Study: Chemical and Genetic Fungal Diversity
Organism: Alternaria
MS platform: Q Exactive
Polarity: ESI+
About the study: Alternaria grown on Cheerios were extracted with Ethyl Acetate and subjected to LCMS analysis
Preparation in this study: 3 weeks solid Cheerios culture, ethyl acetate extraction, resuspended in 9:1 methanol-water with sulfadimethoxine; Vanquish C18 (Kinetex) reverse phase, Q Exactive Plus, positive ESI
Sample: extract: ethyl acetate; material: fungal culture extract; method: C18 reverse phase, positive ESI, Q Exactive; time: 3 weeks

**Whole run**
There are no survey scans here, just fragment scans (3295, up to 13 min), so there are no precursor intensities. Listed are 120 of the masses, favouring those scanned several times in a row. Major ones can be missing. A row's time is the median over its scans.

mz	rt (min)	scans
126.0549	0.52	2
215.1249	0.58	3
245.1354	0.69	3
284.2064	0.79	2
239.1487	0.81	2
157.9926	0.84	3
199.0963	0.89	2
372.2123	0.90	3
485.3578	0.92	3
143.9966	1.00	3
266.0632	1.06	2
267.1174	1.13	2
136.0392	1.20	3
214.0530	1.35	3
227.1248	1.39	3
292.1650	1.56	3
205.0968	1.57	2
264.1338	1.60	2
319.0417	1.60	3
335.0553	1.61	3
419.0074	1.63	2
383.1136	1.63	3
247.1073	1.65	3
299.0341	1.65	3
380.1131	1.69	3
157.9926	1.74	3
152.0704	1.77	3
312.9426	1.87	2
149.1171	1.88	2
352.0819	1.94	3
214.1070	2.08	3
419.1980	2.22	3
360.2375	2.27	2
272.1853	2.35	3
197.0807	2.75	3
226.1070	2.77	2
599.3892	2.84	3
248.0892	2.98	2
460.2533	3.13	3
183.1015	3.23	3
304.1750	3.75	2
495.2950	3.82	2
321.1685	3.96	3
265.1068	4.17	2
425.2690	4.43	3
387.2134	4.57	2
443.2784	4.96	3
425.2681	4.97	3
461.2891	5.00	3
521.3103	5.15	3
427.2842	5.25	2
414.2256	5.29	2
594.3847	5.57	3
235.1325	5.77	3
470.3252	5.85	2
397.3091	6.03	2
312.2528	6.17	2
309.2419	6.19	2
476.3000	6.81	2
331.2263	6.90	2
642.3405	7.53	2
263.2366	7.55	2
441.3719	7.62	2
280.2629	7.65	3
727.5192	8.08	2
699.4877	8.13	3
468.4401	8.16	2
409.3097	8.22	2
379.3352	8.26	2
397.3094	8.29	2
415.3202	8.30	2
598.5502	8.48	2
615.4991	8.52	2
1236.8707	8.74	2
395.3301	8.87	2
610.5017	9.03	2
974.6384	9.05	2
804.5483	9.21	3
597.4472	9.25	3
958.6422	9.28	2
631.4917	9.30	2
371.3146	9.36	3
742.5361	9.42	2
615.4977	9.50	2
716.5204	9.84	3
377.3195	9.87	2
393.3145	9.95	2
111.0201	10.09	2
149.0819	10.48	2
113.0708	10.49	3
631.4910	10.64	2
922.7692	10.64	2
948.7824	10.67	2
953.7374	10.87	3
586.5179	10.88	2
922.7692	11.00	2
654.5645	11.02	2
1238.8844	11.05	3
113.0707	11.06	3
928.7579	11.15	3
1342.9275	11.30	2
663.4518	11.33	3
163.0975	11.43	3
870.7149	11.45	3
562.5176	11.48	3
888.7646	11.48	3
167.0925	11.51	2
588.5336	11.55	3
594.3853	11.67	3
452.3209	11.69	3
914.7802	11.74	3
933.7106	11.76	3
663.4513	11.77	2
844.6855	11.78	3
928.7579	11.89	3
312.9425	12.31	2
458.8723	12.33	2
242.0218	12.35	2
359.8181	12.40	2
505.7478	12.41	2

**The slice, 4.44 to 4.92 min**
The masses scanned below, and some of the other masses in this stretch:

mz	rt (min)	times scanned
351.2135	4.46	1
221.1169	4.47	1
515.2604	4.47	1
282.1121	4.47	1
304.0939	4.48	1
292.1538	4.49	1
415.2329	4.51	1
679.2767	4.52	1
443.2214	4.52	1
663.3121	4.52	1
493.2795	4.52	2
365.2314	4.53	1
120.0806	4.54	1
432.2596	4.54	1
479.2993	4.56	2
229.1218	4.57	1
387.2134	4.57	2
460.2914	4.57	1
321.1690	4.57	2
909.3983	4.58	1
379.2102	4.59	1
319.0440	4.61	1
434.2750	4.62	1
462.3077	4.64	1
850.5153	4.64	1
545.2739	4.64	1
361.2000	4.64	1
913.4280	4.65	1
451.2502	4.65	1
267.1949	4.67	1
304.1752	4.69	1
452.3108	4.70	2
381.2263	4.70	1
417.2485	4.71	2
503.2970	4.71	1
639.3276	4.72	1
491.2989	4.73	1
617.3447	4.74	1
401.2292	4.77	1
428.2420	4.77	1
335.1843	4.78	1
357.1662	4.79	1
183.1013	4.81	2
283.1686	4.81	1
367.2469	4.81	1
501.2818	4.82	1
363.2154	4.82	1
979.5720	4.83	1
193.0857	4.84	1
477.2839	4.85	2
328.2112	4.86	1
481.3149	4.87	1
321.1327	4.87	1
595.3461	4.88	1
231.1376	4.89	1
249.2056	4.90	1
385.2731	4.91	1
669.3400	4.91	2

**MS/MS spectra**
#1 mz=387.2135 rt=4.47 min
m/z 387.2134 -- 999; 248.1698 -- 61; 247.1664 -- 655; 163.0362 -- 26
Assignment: Ion C21H32NaO5+, likely [M+Na]+ of C21H32O5; structure open.
Structure candidates for C21H32O5 [M+Na]+, most likely first:
- 0.22 Talarolutin B, CC1CC(=O)C2=C(O1)OC1(C)CCC3C(C)(C)C(O)CC(O)C3(C)C1C2
- 0.11 Tricycloalternarene 6a, CC(CCC(O)C(C)(C)O)C1=CCC2(C)OC3=C(CC12)C(=O)CCC3O
- 0.11 Tricycloalternarene E, CC(CO)CCCC(C)C1=CCC2(C)OC3=C(CC12O)C(=O)C(O)CC3
- 0.08 Tricycloalternarene 6b, CC(CCC(O)C(C)(C)O)C1=CCC2(C)OC3=C(CC12)C(=O)C(O)CC3
- 0.48 none of these
Fragment ions:
- m/z 163.0362 C7H8NaO3+
- m/z 247.1664 C14H24NaO2+
- m/z 387.2134 C21H32NaO5+ (precursor)

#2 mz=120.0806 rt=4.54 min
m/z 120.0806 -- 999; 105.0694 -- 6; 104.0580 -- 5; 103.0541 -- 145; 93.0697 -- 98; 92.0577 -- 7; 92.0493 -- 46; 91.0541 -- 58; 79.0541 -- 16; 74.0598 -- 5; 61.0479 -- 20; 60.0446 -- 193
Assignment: Composition C8H10N+; not identified further.
Fragment ions:
- m/z 79.0541 C6H7+ (C2H3N lost)
- m/z 91.0541 C7H7+ (CH3N lost)
- m/z 92.0493 C6H6N+ (C2H4 lost)
- m/z 93.0697 C7H9+ (HCN lost)
- m/z 103.0541 C8H7+ (NH3 lost)
- m/z 120.0806 C8H10N+ (precursor)

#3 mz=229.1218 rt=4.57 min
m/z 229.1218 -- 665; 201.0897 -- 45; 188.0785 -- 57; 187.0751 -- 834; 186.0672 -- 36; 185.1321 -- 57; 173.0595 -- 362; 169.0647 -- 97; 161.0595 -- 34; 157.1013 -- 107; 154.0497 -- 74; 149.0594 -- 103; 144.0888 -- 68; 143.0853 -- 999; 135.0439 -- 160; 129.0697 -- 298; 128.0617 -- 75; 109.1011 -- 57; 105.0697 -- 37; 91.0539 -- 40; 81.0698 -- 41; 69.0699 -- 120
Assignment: Composition C15H17O2+; not identified further.
Fragment ions:
- m/z 69.0699 C5H9+
- m/z 81.0698 C6H9+
- m/z 109.1011 C8H13+
- m/z 129.0697 C10H9+
- m/z 135.0439 C8H7O2+ (C7H10 lost)
- m/z 143.0853 C11H11+ (C4H6O2 lost)
- m/z 149.0594 C9H9O2+ (C6H8 lost)
- m/z 157.1013 C12H13+ (C3H4O2 lost)
- m/z 169.0647 C12H9O+ (C3H8O lost)
- m/z 173.0595 C11H9O2+ (C4H8 lost)
- m/z 185.1321 C14H17+ (CO2 lost)
- m/z 187.0751 C12H11O2+ (C3H6 lost)
- m/z 229.1218 C15H17O2+ (precursor)

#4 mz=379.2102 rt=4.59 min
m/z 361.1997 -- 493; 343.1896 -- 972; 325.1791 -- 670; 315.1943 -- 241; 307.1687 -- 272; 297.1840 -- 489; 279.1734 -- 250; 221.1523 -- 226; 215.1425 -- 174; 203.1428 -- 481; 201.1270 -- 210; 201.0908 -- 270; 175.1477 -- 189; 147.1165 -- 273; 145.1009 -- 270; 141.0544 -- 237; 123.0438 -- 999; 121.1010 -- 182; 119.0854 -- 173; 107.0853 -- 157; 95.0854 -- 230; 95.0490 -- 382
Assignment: Ion C21H31O6+, likely [M+H]+ of C21H30O6; structure open.
Fragment ions:
- m/z 95.0490 C6H7O+
- m/z 95.0854 C7H11+
- m/z 107.0853 C8H11+
- m/z 119.0854 C9H11+
- m/z 121.1010 C9H13+
- m/z 123.0438 C7H7O2+
- m/z 141.0544 C7H9O3+
- m/z 145.1009 C11H13+
- m/z 147.1165 C11H15+
- m/z 175.1477 C13H19+
- m/z 201.0908 C13H13O2+
- m/z 201.1270 C14H17O+
- m/z 203.1428 C14H19O+
- m/z 215.1425 C15H19O+
- m/z 221.1523 C14H21O2+
- m/z 279.1734 C20H23O+
- m/z 297.1840 C20H25O2+
- m/z 307.1687 C21H23O2+
- m/z 315.1943 C20H27O3+ (CH2O2 + H2O lost)
- m/z 325.1791 C21H25O3+ (3 H2O lost)
- m/z 343.1896 C21H27O4+ (2 H2O lost)
- m/z 361.1997 C21H29O5+ (H2O lost)

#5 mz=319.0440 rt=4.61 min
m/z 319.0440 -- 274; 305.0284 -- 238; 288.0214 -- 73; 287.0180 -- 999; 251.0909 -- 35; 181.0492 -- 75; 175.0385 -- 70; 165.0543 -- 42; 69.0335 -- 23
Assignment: Composition C15H11O8+; not identified further.
Fragment ions:
- m/z 175.0385 C10H7O3+
- m/z 305.0284 C14H9O8+ (CH2 lost)
- m/z 319.0440 C15H11O8+ (precursor)

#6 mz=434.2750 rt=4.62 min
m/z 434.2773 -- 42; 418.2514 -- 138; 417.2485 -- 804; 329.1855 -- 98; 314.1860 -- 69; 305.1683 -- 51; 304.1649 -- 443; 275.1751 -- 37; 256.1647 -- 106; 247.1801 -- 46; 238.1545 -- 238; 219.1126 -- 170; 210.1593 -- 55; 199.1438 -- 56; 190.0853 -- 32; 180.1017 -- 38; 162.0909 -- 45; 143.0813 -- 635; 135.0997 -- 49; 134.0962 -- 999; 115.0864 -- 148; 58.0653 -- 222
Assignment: Ion C22H36N5O4+, likely [M+NH4]+ of C22H32N4O4; structure open. Class: Carboxylic acids and derivatives.
Fragment ions:
- m/z 58.0653 C3H8N+
- m/z 115.0864 C5H11N2O+
- m/z 134.0962 C9H12N+
- m/z 143.0813 C6H11N2O2+
- m/z 162.0909 C10H12NO+
- m/z 199.1438 C10H19N2O2+
- m/z 210.1593 C11H20N3O+
- m/z 219.1126 C12H15N2O2+
- m/z 238.1545 C12H20N3O2+
- m/z 247.1801 C15H23N2O+
- m/z 256.1647 C12H22N3O3+
- m/z 304.1649 C16H22N3O3+
- m/z 314.1860 C18H24N3O2+
- m/z 329.1855 C19H25N2O3+
- m/z 417.2485 C22H33N4O4+ (NH3 lost)
- m/z 434.2773 C22H36N5O4+ (precursor)

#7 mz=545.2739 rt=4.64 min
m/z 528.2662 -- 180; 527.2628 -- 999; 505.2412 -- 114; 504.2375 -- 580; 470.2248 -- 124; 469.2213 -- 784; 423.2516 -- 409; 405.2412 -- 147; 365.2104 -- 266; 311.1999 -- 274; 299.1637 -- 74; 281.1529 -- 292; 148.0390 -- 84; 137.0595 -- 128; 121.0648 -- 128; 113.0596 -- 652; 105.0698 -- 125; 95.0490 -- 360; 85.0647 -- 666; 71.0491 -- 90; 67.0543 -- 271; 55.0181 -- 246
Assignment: Best ion formula, uncertain: C30H41O9+.
Fragment ions:
- m/z 55.0181 C3H3O+
- m/z 67.0543 C5H7+
- m/z 71.0491 C4H7O+
- m/z 85.0647 C5H9O+
- m/z 95.0490 C6H7O+
- m/z 105.0698 C8H9+
- m/z 113.0596 C6H9O2+
- m/z 121.0648 C8H9O+
- m/z 137.0595 C8H9O2+
- m/z 281.1529 C19H21O2+
- m/z 299.1637 C19H23O3+
- m/z 311.1999 C21H27O2+
- m/z 365.2104 C24H29O3+
- m/z 405.2412 C27H33O3+
- m/z 423.2516 C27H35O4+
- m/z 469.2213 C27H33O7+ (C3H8O2 lost)
- m/z 527.2628 C30H39O8+ (H2O lost)

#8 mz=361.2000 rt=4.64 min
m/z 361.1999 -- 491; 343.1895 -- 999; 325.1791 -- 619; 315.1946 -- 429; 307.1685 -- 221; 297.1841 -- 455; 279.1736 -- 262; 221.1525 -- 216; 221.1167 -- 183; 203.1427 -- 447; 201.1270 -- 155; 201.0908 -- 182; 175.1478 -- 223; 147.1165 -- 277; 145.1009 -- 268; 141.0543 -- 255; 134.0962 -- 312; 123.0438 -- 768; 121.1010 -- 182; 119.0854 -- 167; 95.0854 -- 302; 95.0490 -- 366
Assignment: Appears at about the same time as scan 4, and the two masses fit one molecule, C21H30O6, as [M+H]+ there and [M+H-H2O]+ here. So this ion is probably C21H29O5+.
Fragment ions:
- m/z 95.0490 C6H7O+
- m/z 95.0854 C7H11+
- m/z 119.0854 C9H11+
- m/z 121.1010 C9H13+
- m/z 123.0438 C7H7O2+
- m/z 141.0543 C7H9O3+
- m/z 145.1009 C11H13+
- m/z 147.1165 C11H15+
- m/z 175.1478 C13H19+
- m/z 201.0908 C13H13O2+
- m/z 201.1270 C14H17O+
- m/z 203.1427 C14H19O+
- m/z 221.1167 C13H17O3+
- m/z 221.1525 C14H21O2+
- m/z 279.1736 C20H23O+
- m/z 297.1841 C20H25O2+ (CH2O2 + H2O lost)
- m/z 307.1685 C21H23O2+ (3 H2O lost)
- m/z 315.1946 C20H27O3+ (CH2O2 lost)
- m/z 325.1791 C21H25O3+ (2 H2O lost)
- m/z 343.1895 C21H27O4+ (H2O lost)
- m/z 361.1999 C21H29O5+ (precursor)

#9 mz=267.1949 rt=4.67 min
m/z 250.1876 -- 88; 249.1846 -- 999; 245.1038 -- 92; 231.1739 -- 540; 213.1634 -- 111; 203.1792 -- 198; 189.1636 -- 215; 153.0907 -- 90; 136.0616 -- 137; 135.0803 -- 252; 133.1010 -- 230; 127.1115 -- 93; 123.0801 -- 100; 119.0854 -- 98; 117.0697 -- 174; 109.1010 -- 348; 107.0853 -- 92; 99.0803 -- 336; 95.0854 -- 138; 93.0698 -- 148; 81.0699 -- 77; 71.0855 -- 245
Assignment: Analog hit: FA 18:2;O | [M+H]+ | delta -30.0470 | -C2H6. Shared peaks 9, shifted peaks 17. Ion C16H27O3+, neutral C16H26O3. The link is tentative.
Fragment ions:
- m/z 81.0699 C6H9+
- m/z 93.0698 C7H9+
- m/z 95.0854 C7H11+
- m/z 99.0803 C6H11O+
- m/z 107.0853 C8H11+
- m/z 109.1010 C8H13+
- m/z 117.0697 C9H9+
- m/z 119.0854 C9H11+
- m/z 123.0801 C8H11O+
- m/z 127.1115 C8H15O+
- m/z 133.1010 C10H13+
- m/z 135.0803 C9H11O+
- m/z 203.1792 C15H23+ (CH2O2 + H2O lost)
- m/z 213.1634 C16H21+ (3 H2O lost)
- m/z 231.1739 C16H23O+ (2 H2O lost)
- m/z 249.1846 C16H25O2+ (H2O lost)

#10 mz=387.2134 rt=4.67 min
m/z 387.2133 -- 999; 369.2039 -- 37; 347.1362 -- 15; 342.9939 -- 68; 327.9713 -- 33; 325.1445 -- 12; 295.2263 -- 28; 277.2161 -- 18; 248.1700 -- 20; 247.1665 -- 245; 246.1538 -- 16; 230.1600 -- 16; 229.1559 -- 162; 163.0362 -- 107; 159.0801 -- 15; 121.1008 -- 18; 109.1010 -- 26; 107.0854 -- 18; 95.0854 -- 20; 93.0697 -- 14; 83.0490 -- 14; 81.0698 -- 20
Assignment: Ion C21H32NaO5+, likely [M+Na]+ of C21H32O5; structure open.
Fragment ions:
- m/z 81.0698 C6H9+
- m/z 83.0490 C5H7O+
- m/z 93.0697 C7H9+
- m/z 95.0854 C7H11+
- m/z 107.0854 C8H11+
- m/z 109.1010 C8H13+
- m/z 121.1008 C9H13+
- m/z 159.0801 C11H11O+
- m/z 163.0362 C7H8NaO3+
- m/z 229.1559 C14H22NaO+
- m/z 247.1665 C14H24NaO2+
- m/z 277.2161 C18H29O2+
- m/z 295.2263 C18H31O3+ (C3HNaO2 lost)
- m/z 369.2039 C21H30NaO4+ (H2O lost)
- m/z 387.2133 C21H32NaO5+ (precursor)

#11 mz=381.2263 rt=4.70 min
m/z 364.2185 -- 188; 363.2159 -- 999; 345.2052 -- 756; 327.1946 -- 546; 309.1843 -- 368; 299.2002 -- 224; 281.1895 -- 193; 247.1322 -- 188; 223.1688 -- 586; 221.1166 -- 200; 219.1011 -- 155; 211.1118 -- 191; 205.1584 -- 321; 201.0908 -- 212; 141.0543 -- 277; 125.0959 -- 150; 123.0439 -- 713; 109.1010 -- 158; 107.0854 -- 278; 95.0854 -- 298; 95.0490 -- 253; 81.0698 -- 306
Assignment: Composition C21H33O6+; not identified further.
Fragment ions:
- m/z 81.0698 C6H9+
- m/z 95.0490 C6H7O+
- m/z 95.0854 C7H11+
- m/z 107.0854 C8H11+
- m/z 109.1010 C8H13+
- m/z 123.0439 C7H7O2+
- m/z 125.0959 C8H13O+
- m/z 141.0543 C7H9O3+
- m/z 201.0908 C13H13O2+
- m/z 205.1584 C14H21O+
- m/z 219.1011 C13H15O3+
- m/z 221.1166 C13H17O3+
- m/z 223.1688 C14H23O2+
- m/z 247.1322 C15H19O3+
- m/z 281.1895 C20H25O+
- m/z 299.2002 C20H27O2+
- m/z 309.1843 C21H25O2+
- m/z 327.1946 C21H27O3+ (3 H2O lost)
- m/z 345.2052 C21H29O4+ (2 H2O lost)
- m/z 363.2159 C21H31O5+ (H2O lost)

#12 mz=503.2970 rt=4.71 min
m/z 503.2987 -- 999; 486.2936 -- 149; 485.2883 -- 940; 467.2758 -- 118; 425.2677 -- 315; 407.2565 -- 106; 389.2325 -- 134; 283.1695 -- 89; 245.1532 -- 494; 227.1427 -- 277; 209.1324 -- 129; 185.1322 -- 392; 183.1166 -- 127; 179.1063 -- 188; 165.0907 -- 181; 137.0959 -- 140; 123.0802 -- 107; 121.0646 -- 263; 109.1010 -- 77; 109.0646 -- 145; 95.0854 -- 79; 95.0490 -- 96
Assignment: Composition C29H43O7+; not identified further.
Fragment ions:
- m/z 95.0490 C6H7O+
- m/z 95.0854 C7H11+
- m/z 109.0646 C7H9O+
- m/z 109.1010 C8H13+
- m/z 121.0646 C8H9O+
- m/z 123.0802 C8H11O+
- m/z 137.0959 C9H13O+
- m/z 165.0907 C10H13O2+
- m/z 179.1063 C11H15O2+
- m/z 183.1166 C14H15+
- m/z 185.1322 C14H17+
- m/z 209.1324 C16H17+
- m/z 227.1427 C16H19O+
- m/z 245.1532 C16H21O2+
- m/z 283.1695 C19H23O2+
- m/z 389.2325 C23H33O5+
- m/z 407.2565 C27H35O3+
- m/z 425.2677 C27H37O4+ (C2H6O3 lost)
- m/z 485.2883 C29H41O6+ (H2O lost)
- m/z 503.2987 C29H43O7+ (precursor)

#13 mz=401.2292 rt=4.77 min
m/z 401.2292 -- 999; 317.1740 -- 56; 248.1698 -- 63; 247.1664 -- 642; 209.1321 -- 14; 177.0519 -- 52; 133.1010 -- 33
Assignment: Ion C22H34NaO5+, likely [M+Na]+ of C22H34O5; structure open. Class: Prenol lipids.
Structure candidates for C22H34O5 [M+Na]+, most likely first:
- 0.09 Tricycloalternarene 7b, COC1CCC2=C(CC3C(C(C)CCC(O)C(C)(C)O)=CCC3(C)O2)C1=O
- 0.07 Tricycloalternarene 7a, COC1CCC(=O)C2=C1OC1(C)CC=C(C(C)CCC(O)C(C)(C)O)C1C2
- 0.84 none of these
Fragment ions:
- m/z 133.1010 C10H13+
- m/z 177.0519 C8H10NaO3+
- m/z 247.1664 C14H24NaO2+
- m/z 317.1740 C19H25O4+
- m/z 401.2292 C22H34NaO5+ (precursor)

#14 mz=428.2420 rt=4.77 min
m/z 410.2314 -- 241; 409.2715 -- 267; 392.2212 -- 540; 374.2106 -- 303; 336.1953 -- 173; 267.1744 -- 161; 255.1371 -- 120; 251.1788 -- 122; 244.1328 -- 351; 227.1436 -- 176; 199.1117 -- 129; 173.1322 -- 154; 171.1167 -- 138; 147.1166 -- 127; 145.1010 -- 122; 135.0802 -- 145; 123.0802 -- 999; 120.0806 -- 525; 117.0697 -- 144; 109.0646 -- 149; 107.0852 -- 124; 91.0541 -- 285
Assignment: Composition C25H34NO5+; not identified further.
Fragment ions:
- m/z 91.0541 C7H7+
- m/z 107.0852 C8H11+
- m/z 109.0646 C7H9O+
- m/z 117.0697 C9H9+
- m/z 120.0806 C8H10N+
- m/z 123.0802 C8H11O+
- m/z 135.0802 C9H11O+
- m/z 145.1010 C11H13+
- m/z 147.1166 C11H15+
- m/z 171.1167 C13H15+
- m/z 173.1322 C13H17+
- m/z 199.1117 C14H15O+
- m/z 227.1436 C16H19O+
- m/z 244.1328 C15H18NO2+
- m/z 251.1788 C19H23+
- m/z 255.1371 C17H19O2+
- m/z 267.1744 C19H23O+
- m/z 336.1953 C22H26NO2+ (C3H8O3 lost)
- m/z 374.2106 C25H28NO2+ (3 H2O lost)
- m/z 392.2212 C25H30NO3+ (2 H2O lost)
- m/z 410.2314 C25H32NO4+ (H2O lost)

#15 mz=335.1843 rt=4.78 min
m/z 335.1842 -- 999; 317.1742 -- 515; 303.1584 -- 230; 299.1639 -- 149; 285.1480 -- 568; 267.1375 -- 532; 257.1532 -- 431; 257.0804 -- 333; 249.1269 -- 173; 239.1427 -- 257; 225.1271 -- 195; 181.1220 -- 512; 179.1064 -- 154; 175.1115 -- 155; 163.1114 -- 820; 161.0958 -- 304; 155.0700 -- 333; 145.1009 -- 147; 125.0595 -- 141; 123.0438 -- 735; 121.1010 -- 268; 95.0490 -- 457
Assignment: Composition C19H27O5+; not identified further.
Fragment ions:
- m/z 95.0490 C6H7O+
- m/z 121.1010 C9H13+
- m/z 123.0438 C7H7O2+
- m/z 125.0595 C7H9O2+
- m/z 145.1009 C11H13+
- m/z 155.0700 C8H11O3+
- m/z 161.0958 C11H13O+
- m/z 163.1114 C11H15O+
- m/z 175.1115 C12H15O+
- m/z 179.1064 C11H15O2+
- m/z 181.1220 C11H17O2+
- m/z 225.1271 C16H17O+
- m/z 239.1427 C17H19O+
- m/z 249.1269 C18H17O+
- m/z 257.1532 C17H21O2+ (C2H6O3 lost)
- m/z 267.1375 C18H19O2+
- m/z 285.1480 C18H21O3+
- m/z 299.1639 C19H23O3+ (2 H2O lost)
- m/z 303.1584 C18H23O4+ (CH4O lost)
- m/z 317.1742 C19H25O4+ (H2O lost)
- m/z 335.1842 C19H27O5+ (precursor)

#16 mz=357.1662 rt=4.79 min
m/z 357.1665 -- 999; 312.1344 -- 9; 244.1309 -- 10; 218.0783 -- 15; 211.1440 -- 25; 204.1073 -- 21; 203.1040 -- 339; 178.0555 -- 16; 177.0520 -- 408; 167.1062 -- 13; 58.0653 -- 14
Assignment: Ion C19H26NaO5+, likely [M+Na]+ of C19H26O5; structure open.
Fragment ions:
- m/z 177.0520 C8H10NaO3+
- m/z 203.1040 C11H16NaO2+
- m/z 357.1665 C19H26NaO5+ (precursor)

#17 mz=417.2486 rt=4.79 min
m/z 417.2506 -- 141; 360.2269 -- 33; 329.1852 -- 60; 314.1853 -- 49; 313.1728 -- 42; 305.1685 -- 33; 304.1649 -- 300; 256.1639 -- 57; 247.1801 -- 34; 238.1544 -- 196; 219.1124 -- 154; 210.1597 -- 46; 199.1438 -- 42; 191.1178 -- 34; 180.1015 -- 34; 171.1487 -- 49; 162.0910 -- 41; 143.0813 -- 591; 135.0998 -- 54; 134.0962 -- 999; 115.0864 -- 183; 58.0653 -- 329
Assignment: Ion C22H33N4O4+, likely [M+H]+ of C22H32N4O4; structure open. Class: Carboxylic acids and derivatives.
Structure candidates for C22H32N4O4 [M+H]+, most likely first:
- 0.14 CC(C)CC1N=C(O)C(C)N(C)C(=O)CN=C(O)C(Cc2ccccc2)N(C)C1=O
- 0.03 CC(C)CC1NC(=O)C(Cc2ccccc2)N(C)C(=O)CNC(=O)C(C)N(C)C1=O (in silico)
- 0.83 none of these
Fragment ions:
- m/z 58.0653 C3H8N+
- m/z 115.0864 C5H11N2O+
- m/z 134.0962 C9H12N+
- m/z 143.0813 C6H11N2O2+
- m/z 162.0910 C10H12NO+
- m/z 171.1487 C9H19N2O+
- m/z 199.1438 C10H19N2O2+
- m/z 210.1597 C11H20N3O+
- m/z 219.1124 C12H15N2O2+
- m/z 238.1544 C12H20N3O2+
- m/z 304.1649 C16H22N3O3+
- m/z 314.1853 C18H24N3O2+
- m/z 329.1852 C19H25N2O3+ (C3H8N2O lost)
- m/z 417.2506 C22H33N4O4+ (precursor)

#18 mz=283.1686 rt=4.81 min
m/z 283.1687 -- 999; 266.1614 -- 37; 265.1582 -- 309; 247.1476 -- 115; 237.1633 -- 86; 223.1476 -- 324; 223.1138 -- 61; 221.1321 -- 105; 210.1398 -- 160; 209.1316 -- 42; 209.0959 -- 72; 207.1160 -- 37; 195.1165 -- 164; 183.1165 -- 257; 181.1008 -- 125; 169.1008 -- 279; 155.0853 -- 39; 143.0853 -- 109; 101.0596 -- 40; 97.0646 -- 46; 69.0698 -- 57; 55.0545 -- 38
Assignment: Composition C19H23O2+; not identified further.
Fragment ions:
- m/z 55.0545 C4H7+
- m/z 69.0698 C5H9+
- m/z 97.0646 C6H9O+
- m/z 101.0596 C5H9O2+
- m/z 143.0853 C11H11+
- m/z 155.0853 C12H11+
- m/z 169.1008 C13H13+
- m/z 181.1008 C14H13+
- m/z 183.1165 C14H15+
- m/z 195.1165 C15H15+ (C4H8O2 lost)
- m/z 207.1160 C16H15+ (C3H8O2 lost)
- m/z 209.0959 C15H13O+ (C4H10O lost)
- m/z 209.1316 C16H17+ (C3H6O2 lost)
- m/z 210.1398 C16H18+•
- m/z 221.1321 C17H17+ (C2H6O2 lost)
- m/z 223.1476 C17H19+ (C2H4O2 lost)
- m/z 237.1633 C18H21+ (CH2O2 lost)
- m/z 247.1476 C19H19+ (2 H2O lost)
- m/z 265.1582 C19H21O+ (H2O lost)
- m/z 283.1687 C19H23O2+ (precursor)

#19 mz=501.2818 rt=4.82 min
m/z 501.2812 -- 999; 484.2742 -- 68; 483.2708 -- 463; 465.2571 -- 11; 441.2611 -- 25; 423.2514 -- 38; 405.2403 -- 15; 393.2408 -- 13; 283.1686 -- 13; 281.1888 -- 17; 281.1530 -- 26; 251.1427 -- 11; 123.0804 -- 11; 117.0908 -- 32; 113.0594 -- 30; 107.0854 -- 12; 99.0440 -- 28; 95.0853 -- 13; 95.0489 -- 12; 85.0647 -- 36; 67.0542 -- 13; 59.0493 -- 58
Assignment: Ion C27H42NaO7+, likely [M+Na]+ of C27H42O7; structure open. Class: Steroids and steroid derivatives.
Structure candidates for C27H42O7 [M+Na]+, most likely first:
- 0.27 CC(C)(O)CCC(O)C(C)(O)C1CCC2(O)C3=CC(=O)C4CC(=O)C(O)CC4(C)C3CCC12C
- 0.06 CC1(C)CCC(C(C)(O)C2CCC3(O)C4=CC(=O)C5(O)CC(O)C(O)CC5(C)C4CCC23C)O1
- 0.05 CC(C)(O)CCC(O)C(C)(O)C1CC=C2C3=C(CCC21C)C1(C)CC(O)C(O)CC1(O)C(=O)C3
- 0.62 none of these
Fragment ions:
- m/z 59.0493 C3H7O+
- m/z 85.0647 C5H9O+
- m/z 99.0440 C5H7O2+
- m/z 113.0594 C6H9O2+
- m/z 117.0908 C6H13O2+
- m/z 441.2611 C25H38NaO5+ (C2H4O2 lost)
- m/z 483.2708 C27H40NaO6+ (H2O lost)
- m/z 501.2812 C27H42NaO7+ (precursor)

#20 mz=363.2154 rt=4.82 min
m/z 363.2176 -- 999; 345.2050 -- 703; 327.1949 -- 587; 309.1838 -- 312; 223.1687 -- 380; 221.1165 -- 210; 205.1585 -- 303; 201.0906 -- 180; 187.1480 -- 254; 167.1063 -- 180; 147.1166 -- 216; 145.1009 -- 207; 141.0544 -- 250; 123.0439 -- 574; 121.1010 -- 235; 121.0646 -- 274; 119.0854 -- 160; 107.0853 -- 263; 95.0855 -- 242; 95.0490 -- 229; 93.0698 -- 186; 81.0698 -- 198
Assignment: Composition C21H31O5+; not identified further.
Fragment ions:
- m/z 81.0698 C6H9+
- m/z 93.0698 C7H9+
- m/z 95.0490 C6H7O+
- m/z 95.0855 C7H11+
- m/z 107.0853 C8H11+
- m/z 119.0854 C9H11+
- m/z 121.0646 C8H9O+
- m/z 121.1010 C9H13+
- m/z 123.0439 C7H7O2+
- m/z 141.0544 C7H9O3+
- m/z 145.1009 C11H13+
- m/z 147.1166 C11H15+
- m/z 167.1063 C10H15O2+
- m/z 187.1480 C14H19+
- m/z 201.0906 C13H13O2+
- m/z 205.1585 C14H21O+
- m/z 221.1165 C13H17O3+
- m/z 223.1687 C14H23O2+
- m/z 309.1838 C21H25O2+ (3 H2O lost)
- m/z 327.1949 C21H27O3+ (2 H2O lost)
- m/z 345.2050 C21H29O4+ (H2O lost)
- m/z 363.2176 C21H31O5+ (precursor)

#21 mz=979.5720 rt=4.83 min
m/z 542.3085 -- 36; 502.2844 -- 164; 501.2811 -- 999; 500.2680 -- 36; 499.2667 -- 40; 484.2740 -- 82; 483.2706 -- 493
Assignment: Appears at about the same time as scan 19, and together they fit one molecule, C27H42O7, as [M+Na]+ there and [2M+Na]+ here. That would make the ion C54H84NaO14+.
Fragment ions:
- m/z 483.2706 C27H40NaO6+
- m/z 501.2811 C27H42NaO7+

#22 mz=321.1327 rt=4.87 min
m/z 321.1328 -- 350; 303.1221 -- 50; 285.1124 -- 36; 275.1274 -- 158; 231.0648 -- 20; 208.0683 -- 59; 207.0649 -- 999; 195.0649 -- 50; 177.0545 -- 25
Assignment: [M+H]+, C17H20O6, COc1c(C)c2c(c(O)c1CC=C(C)CCC(=O)O)C(=O)OC2, mycophenolic acid [level 2].
Fragment ions:
- m/z 177.0545 C10H9O3+
- m/z 195.0649 C10H11O4+ (piece *c1c(O)c2c(c(C)c1OC)COC2=O)
- m/z 207.0649 C11H11O4+ (piece *Cc1c(O)c2c(c(C)c1OC)COC2=O)
- m/z 275.1274 C16H19O4+ (CH2O2 lost)
- m/z 285.1124 C17H17O4+ (2 H2O lost)
- m/z 303.1221 C17H19O5+ (H2O lost)
- m/z 321.1328 C17H21O6+ (precursor)

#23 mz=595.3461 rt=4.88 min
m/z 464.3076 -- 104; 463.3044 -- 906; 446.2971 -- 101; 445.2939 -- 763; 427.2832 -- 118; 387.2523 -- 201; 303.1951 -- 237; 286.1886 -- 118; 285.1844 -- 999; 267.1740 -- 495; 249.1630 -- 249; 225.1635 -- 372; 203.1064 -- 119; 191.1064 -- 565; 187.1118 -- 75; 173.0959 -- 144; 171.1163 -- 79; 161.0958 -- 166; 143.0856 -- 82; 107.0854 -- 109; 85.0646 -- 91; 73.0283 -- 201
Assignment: Ion C32H51O10+, likely [M+H]+ of C32H50O10; structure open. Class: Steroids and steroid derivatives.
Fragment ions:
- m/z 73.0283 C3H5O2+
- m/z 85.0646 C5H9O+
- m/z 107.0854 C8H11+
- m/z 143.0856 C11H11+
- m/z 161.0958 C11H13O+
- m/z 171.1163 C13H15+
- m/z 173.0959 C12H13O+
- m/z 187.1118 C13H15O+
- m/z 191.1064 C12H15O2+
- m/z 203.1064 C13H15O2+
- m/z 225.1635 C17H21+
- m/z 249.1630 C19H21+
- m/z 267.1740 C19H23O+
- m/z 285.1844 C19H25O2+
- m/z 303.1951 C19H27O3+
- m/z 387.2523 C24H35O4+
- m/z 427.2832 C27H39O4+
- m/z 445.2939 C27H41O5+
- m/z 463.3044 C27H43O6+

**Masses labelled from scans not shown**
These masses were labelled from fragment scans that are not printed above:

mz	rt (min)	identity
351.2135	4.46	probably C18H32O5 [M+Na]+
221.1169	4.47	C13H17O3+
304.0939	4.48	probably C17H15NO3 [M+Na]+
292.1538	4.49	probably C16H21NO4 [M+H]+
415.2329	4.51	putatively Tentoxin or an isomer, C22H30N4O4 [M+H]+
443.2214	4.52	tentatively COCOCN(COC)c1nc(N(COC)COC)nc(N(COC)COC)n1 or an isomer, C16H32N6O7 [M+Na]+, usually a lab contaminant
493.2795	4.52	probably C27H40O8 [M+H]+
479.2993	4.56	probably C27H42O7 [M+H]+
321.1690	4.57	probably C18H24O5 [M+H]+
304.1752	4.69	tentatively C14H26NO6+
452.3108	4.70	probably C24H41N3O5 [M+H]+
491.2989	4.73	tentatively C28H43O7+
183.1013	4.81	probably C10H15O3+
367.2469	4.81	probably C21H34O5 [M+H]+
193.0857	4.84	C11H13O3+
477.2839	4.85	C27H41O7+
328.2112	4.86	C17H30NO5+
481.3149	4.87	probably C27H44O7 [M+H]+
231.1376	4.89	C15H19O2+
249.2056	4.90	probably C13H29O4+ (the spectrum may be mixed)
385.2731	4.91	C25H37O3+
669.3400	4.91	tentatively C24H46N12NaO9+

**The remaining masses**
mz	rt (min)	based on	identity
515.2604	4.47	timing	probably [M+Na]+ of the molecule that gives 493.2795 (C27H40O8)
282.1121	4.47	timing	probably [M+H]+ of the molecule that gives 304.0939 (C17H15NO3)
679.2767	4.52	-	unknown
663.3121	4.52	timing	probably [2M+Na]+ of the molecule that gives 321.1690 (C18H24O5)
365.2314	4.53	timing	probably [M+H]+ of the molecule that gives 387.2134 (C21H32O5)
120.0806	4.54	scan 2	C8H10N+
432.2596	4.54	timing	probably [M+NH4]+ of the molecule that gives 415.2329 (putatively Tentoxin or an isomer)
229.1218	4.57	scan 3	C15H17O2+
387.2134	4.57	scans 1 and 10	probably C21H32O5 [M+Na]+
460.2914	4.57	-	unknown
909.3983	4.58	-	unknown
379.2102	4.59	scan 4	probably C21H30O6 [M+H]+
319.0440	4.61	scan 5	C15H11O8+
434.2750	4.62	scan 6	probably C22H32N4O4 [M+NH4]+
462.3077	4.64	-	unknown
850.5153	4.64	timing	probably [2M+NH4]+ of the molecule that gives 417.2485 (C22H32N4O4)
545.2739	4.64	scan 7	tentatively C30H41O9+
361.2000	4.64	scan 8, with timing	probably [M+H-H2O]+ of the molecule that gives 379.2102 (C21H30O6)
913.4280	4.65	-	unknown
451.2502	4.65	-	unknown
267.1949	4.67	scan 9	probably C16H26O3 [M+H]+
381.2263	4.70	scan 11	C21H33O6+
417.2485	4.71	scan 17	probably C22H32N4O4 [M+H]+
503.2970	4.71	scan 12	C29H43O7+
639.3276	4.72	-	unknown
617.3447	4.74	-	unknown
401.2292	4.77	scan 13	probably C22H34O5 [M+Na]+
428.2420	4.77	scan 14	C25H34NO5+
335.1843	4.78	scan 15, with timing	probably [M+H]+ of the molecule that gives 357.1662 (C19H26O5)
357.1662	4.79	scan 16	probably C19H26O5 [M+Na]+
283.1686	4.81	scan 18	C19H23O2+
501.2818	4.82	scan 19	probably C27H42O7 [M+Na]+
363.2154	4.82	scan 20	C21H31O5+
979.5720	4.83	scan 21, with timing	probably [2M+Na]+ of the molecule that gives 501.2818 (C27H42O7)
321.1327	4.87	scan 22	putatively mycophenolic acid, C17H20O6 [M+H]+
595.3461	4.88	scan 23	probably C32H50O10 [M+H]+

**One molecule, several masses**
- At 4.48 min, 2 masses probably come from one molecule, C17H15NO3: 304.0939 [M+Na]+ and 282.1121 [M+H]+.
- At 4.51 min, 2 masses probably come from one molecule, putatively Tentoxin or an isomer (C22H30N4O4): 415.2329 [M+H]+ and 432.2596 [M+NH4]+.
- At 4.52 min, 2 masses probably come from one molecule, C27H40O8: 493.2795 [M+H]+ and 515.2604 [M+Na]+.
- At 4.57 min, 2 masses probably come from one molecule, C21H32O5: 387.2134 [M+Na]+ and 365.2314 [M+H]+.
- At 4.57 min, 2 masses probably come from one molecule, C18H24O5: 321.1690 [M+H]+ and 663.3121 [2M+Na]+.
- At 4.59 min, 2 masses probably come from one molecule, C21H30O6: 379.2102 [M+H]+ and 361.2000 [M+H-H2O]+.
- At 4.71 min, 2 masses probably come from one molecule, C22H32N4O4: 417.2485 [M+H]+ and 850.5153 [2M+NH4]+.
- At 4.79 min, 2 masses probably come from one molecule, C19H26O5: 357.1662 [M+Na]+ and 335.1843 [M+H]+.
- At 4.82 min, 2 masses probably come from one molecule, C27H42O7: 501.2818 [M+Na]+ and 979.5720 [2M+Na]+.